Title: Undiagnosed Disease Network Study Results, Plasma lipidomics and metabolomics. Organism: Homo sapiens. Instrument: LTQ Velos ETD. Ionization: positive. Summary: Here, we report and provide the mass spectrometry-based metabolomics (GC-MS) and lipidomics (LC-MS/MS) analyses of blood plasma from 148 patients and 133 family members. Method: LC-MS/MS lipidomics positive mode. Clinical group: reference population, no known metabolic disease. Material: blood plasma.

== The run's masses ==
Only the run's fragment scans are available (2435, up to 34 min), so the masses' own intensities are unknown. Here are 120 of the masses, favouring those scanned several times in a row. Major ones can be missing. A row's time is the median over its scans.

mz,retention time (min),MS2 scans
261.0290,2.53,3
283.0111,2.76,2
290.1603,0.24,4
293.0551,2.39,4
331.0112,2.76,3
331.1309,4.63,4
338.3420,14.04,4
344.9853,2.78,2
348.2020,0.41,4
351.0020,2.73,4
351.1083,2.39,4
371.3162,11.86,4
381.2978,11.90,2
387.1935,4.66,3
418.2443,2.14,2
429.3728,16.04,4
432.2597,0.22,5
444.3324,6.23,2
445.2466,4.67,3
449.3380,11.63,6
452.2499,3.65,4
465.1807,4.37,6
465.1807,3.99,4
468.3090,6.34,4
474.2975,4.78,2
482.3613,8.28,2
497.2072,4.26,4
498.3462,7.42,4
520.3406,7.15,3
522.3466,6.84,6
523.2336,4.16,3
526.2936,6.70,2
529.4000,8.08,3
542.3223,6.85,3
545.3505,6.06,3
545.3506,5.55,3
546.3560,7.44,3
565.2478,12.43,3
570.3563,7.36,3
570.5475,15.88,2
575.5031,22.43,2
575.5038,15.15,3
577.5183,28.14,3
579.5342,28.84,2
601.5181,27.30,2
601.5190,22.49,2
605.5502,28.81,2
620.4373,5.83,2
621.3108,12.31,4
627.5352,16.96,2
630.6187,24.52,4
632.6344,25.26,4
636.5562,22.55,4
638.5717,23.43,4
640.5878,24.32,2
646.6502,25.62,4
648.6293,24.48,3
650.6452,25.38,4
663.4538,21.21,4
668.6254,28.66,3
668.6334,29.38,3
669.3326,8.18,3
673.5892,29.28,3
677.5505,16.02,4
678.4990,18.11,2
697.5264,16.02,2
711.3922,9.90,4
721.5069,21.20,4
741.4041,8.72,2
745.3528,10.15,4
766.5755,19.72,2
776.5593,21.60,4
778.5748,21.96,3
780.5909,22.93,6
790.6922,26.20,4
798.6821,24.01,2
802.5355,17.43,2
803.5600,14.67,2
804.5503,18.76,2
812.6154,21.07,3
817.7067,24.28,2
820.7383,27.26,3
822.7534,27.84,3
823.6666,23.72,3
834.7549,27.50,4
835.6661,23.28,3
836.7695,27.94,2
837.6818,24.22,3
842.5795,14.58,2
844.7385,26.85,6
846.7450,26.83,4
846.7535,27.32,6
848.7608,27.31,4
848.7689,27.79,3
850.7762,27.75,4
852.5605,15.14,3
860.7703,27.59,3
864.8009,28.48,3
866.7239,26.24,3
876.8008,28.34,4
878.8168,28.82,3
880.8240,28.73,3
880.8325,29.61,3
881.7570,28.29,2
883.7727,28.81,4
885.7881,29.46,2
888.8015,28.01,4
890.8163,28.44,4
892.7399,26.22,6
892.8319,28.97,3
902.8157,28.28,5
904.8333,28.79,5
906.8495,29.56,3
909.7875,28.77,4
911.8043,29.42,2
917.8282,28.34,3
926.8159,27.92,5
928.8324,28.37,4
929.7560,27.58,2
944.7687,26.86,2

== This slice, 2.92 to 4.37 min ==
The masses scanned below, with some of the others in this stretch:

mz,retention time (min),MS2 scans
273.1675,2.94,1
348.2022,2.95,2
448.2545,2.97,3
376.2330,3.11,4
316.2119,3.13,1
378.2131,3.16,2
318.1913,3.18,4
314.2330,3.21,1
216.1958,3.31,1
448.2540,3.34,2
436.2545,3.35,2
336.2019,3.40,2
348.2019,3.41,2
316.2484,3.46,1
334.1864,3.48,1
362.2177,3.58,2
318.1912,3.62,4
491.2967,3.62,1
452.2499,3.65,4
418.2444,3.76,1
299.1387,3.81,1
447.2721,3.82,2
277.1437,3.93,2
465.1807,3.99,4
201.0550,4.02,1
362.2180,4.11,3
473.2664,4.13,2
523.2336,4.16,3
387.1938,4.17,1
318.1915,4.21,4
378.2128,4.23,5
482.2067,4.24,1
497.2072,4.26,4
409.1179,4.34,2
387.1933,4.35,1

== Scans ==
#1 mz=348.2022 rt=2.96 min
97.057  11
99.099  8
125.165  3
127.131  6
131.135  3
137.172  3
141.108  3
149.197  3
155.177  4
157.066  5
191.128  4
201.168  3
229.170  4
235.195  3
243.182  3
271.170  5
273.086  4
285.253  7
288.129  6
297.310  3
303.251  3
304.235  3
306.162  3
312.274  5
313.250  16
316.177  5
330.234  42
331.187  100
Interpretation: Ion formula probably C16H30NO7+. A better scan would help confirm this.

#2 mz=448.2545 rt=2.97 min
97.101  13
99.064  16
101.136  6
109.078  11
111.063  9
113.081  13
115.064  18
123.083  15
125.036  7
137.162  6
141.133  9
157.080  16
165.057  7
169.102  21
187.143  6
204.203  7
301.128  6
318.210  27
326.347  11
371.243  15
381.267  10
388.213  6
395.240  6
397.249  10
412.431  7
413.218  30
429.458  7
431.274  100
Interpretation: Losses from the precursor: H2O + NH3 to 413.218. By mass alone: 169.102 C13H13+, 97.101 C7H13+.

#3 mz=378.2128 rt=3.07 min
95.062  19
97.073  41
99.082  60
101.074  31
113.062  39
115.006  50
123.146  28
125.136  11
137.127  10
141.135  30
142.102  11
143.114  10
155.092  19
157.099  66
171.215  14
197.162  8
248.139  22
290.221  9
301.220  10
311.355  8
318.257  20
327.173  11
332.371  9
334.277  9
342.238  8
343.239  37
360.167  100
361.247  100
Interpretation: Ion formula probably C17H32NO8+. A better scan would help confirm this. Much of the strong signal is not assigned to this ion.

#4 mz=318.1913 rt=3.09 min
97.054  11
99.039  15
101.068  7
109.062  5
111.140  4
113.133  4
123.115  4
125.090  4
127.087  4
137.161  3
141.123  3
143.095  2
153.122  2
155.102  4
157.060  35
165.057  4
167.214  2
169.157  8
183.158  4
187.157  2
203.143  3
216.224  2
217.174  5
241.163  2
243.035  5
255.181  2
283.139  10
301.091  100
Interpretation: Ion formula C15H28NO6+; adduct and structure open. A better scan would help confirm this. Much of the strong signal is not assigned to this ion.

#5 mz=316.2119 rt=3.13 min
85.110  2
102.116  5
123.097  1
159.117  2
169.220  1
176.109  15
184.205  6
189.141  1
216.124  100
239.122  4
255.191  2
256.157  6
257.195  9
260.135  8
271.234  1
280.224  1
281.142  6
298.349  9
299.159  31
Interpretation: Ion formula probably C16H30NO5+. (p = 0.56).
Assigned peaks:
  216.124 = C10H18NO4+

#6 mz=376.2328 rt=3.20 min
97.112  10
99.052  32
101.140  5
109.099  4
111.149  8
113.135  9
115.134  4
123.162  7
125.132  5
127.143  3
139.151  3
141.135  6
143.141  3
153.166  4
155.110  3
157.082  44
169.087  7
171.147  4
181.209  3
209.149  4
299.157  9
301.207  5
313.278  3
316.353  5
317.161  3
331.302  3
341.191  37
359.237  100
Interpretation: Ion formula C18H34NO7+; adduct and structure open. A better scan would help confirm this.

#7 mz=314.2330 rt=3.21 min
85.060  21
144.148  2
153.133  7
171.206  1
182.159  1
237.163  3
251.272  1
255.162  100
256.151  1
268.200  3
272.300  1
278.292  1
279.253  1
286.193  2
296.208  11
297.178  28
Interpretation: Ion formula C17H32NO4+; adduct and structure open. A better scan would help confirm this.

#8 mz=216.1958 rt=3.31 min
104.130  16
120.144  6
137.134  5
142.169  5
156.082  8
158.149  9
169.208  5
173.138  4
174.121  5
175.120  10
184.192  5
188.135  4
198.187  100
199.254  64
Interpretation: Ion formula C12H26NO2+; adduct and structure open.

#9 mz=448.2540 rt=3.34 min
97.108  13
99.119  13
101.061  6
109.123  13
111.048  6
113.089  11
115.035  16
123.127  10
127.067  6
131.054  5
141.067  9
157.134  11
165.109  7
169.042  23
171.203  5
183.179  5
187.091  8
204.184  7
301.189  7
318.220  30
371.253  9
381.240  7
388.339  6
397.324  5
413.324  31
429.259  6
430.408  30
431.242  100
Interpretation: Ion formula probably C21H38NO9+. A better scan would help confirm this. Much of the strong signal is not assigned to this ion.

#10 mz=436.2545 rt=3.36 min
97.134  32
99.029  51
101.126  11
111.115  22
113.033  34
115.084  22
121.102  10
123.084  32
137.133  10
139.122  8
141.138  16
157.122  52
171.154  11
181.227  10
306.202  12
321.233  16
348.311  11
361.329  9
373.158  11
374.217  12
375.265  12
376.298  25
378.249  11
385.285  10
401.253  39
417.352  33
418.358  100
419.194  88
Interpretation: Ion formula probably C20H38NO9+. A better scan would help confirm this.

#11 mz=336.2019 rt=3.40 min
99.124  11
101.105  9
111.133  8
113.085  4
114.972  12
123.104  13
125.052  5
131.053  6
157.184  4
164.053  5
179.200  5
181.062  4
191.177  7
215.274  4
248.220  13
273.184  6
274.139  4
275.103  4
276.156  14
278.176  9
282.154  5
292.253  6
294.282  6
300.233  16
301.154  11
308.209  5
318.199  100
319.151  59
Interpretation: Ion formula probably C15H30NO7+. A better scan would help confirm this.

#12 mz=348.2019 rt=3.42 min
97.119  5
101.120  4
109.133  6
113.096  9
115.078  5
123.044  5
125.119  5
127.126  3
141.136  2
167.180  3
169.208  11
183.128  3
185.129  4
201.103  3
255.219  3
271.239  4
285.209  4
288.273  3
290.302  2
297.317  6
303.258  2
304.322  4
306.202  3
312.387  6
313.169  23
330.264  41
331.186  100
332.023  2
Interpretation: Ion formula probably C16H30NO7+. A better scan would help confirm this.

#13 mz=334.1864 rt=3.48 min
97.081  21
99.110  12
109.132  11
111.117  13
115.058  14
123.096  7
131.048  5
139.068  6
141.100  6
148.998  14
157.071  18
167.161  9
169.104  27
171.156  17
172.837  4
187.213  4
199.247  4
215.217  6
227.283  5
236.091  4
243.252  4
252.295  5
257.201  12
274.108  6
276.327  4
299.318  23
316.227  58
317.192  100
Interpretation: Ion formula C15H28NO7+; adduct and structure open. A better scan would help confirm this. Much of the strong signal is not assigned to this ion.

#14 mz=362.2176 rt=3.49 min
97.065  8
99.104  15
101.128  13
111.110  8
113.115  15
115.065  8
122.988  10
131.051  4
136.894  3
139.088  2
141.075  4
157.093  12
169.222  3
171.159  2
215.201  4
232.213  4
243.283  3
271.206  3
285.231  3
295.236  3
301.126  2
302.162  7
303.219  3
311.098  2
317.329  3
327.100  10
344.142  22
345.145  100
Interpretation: Ion formula C17H32NO7+; adduct and structure open. A better scan would help confirm this. Much of the strong signal is not assigned to this ion.

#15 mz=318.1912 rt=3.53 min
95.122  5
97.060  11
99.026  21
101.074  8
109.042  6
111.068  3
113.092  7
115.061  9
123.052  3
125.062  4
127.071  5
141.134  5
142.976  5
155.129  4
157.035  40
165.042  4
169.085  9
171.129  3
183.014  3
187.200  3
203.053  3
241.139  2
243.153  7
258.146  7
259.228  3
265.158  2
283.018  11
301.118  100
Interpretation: Ion formula C15H28NO6+; adduct and structure open. A better scan would help confirm this. Much of the strong signal is not assigned to this ion.

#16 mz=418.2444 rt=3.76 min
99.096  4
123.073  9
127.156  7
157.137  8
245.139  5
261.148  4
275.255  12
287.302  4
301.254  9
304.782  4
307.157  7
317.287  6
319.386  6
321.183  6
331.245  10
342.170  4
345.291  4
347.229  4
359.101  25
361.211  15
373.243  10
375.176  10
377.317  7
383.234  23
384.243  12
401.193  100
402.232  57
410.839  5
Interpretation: Ion formula probably C20H36NO8+. A better scan would help confirm this. Much of the strong signal is not assigned to this ion.

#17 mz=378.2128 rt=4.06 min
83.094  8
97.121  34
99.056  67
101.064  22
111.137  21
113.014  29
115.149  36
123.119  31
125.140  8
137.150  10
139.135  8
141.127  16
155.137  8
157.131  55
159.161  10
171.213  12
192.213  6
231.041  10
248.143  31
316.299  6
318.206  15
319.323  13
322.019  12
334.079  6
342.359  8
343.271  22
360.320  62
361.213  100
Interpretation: Ion formula probably C17H32NO8+. A better scan would help confirm this. Much of the strong signal is not assigned to this ion.

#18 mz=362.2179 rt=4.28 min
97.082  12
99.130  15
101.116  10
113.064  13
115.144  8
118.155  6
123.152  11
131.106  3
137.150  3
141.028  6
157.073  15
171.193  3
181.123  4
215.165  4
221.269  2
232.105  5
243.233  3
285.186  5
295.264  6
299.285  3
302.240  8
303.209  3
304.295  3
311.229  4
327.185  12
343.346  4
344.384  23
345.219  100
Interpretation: Ion formula C17H32NO7+; adduct and structure open. A better scan would help confirm this. Much of the strong signal is not assigned to this ion.

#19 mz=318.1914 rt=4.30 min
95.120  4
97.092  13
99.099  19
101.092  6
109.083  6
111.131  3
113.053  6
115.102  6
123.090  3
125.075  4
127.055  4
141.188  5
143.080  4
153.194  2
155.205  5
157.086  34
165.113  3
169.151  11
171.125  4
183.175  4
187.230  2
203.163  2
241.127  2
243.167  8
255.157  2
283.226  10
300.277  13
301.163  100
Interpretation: Ion formula C15H28NO6+; adduct and structure open. A better scan would help confirm this.

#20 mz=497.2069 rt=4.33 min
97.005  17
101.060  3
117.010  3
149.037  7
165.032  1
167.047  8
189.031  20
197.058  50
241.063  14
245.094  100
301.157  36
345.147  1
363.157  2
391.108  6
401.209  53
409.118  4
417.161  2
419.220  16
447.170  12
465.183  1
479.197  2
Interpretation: Ion formula probably C21H39O9P2+. (p = 0.51).
Assigned peaks:
  97.005 = CH6O3P+
  149.037 = C5H10O3P+
  167.047 = C5H12O4P+
  189.031 = C7H10O4P+
  197.058 = C6H14O5P+
  241.063 = C11H14O4P+
  245.094 = C11H18O4P+
  301.157 = C15H26O4P+
  401.209 = C20H34O6P+ loss of CH5O3P
  447.170 = C20H33O7P2+

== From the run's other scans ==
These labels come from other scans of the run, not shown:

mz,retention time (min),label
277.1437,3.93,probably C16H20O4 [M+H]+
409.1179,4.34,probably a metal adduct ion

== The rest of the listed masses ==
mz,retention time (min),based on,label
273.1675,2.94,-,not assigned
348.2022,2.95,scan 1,tentatively C16H30NO7+
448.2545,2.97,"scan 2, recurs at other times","not assigned (perhaps background, or a peak's tail)"
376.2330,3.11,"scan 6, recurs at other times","probably C18H34NO7+ (perhaps background, or a peak's tail)"
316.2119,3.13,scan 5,tentatively C16H30NO5+
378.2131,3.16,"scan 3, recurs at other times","tentatively C17H32NO8+ (the spectrum may be mixed) (perhaps background, or a peak's tail)"
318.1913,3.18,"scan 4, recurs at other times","probably C15H28NO6+ (the spectrum may be mixed) (perhaps background, or a peak's tail)"
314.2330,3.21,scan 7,probably C17H32NO4+
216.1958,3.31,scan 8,probably C12H26NO2+
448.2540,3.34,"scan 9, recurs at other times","tentatively C21H38NO9+ (the spectrum may be mixed) (perhaps background, or a peak's tail)"
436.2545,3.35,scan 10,tentatively C20H38NO9+
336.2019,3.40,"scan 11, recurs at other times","tentatively C15H30NO7+ (perhaps background, or a peak's tail)"
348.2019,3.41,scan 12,tentatively C16H30NO7+
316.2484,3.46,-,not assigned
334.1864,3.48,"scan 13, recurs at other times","probably C15H28NO7+ (the spectrum may be mixed) (perhaps background, or a peak's tail)"
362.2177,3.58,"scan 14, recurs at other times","probably C17H32NO7+ (the spectrum may be mixed) (perhaps background, or a peak's tail)"
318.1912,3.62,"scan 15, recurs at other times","probably C15H28NO6+ (the spectrum may be mixed) (perhaps background, or a peak's tail)"
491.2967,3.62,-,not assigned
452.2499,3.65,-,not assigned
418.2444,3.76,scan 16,tentatively C20H36NO8+ (the spectrum may be mixed)
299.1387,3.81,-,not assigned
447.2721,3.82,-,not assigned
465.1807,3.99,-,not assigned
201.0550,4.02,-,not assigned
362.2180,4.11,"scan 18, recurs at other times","probably C17H32NO7+ (the spectrum may be mixed) (perhaps background, or a peak's tail)"
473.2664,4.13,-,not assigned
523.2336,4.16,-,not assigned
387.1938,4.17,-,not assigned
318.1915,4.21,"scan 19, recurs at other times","probably C15H28NO6+ (perhaps background, or a peak's tail)"
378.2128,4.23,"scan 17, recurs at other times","tentatively C17H32NO8+ (the spectrum may be mixed) (perhaps background, or a peak's tail)"
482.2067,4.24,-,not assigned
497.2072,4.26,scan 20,tentatively C21H39O9P2+
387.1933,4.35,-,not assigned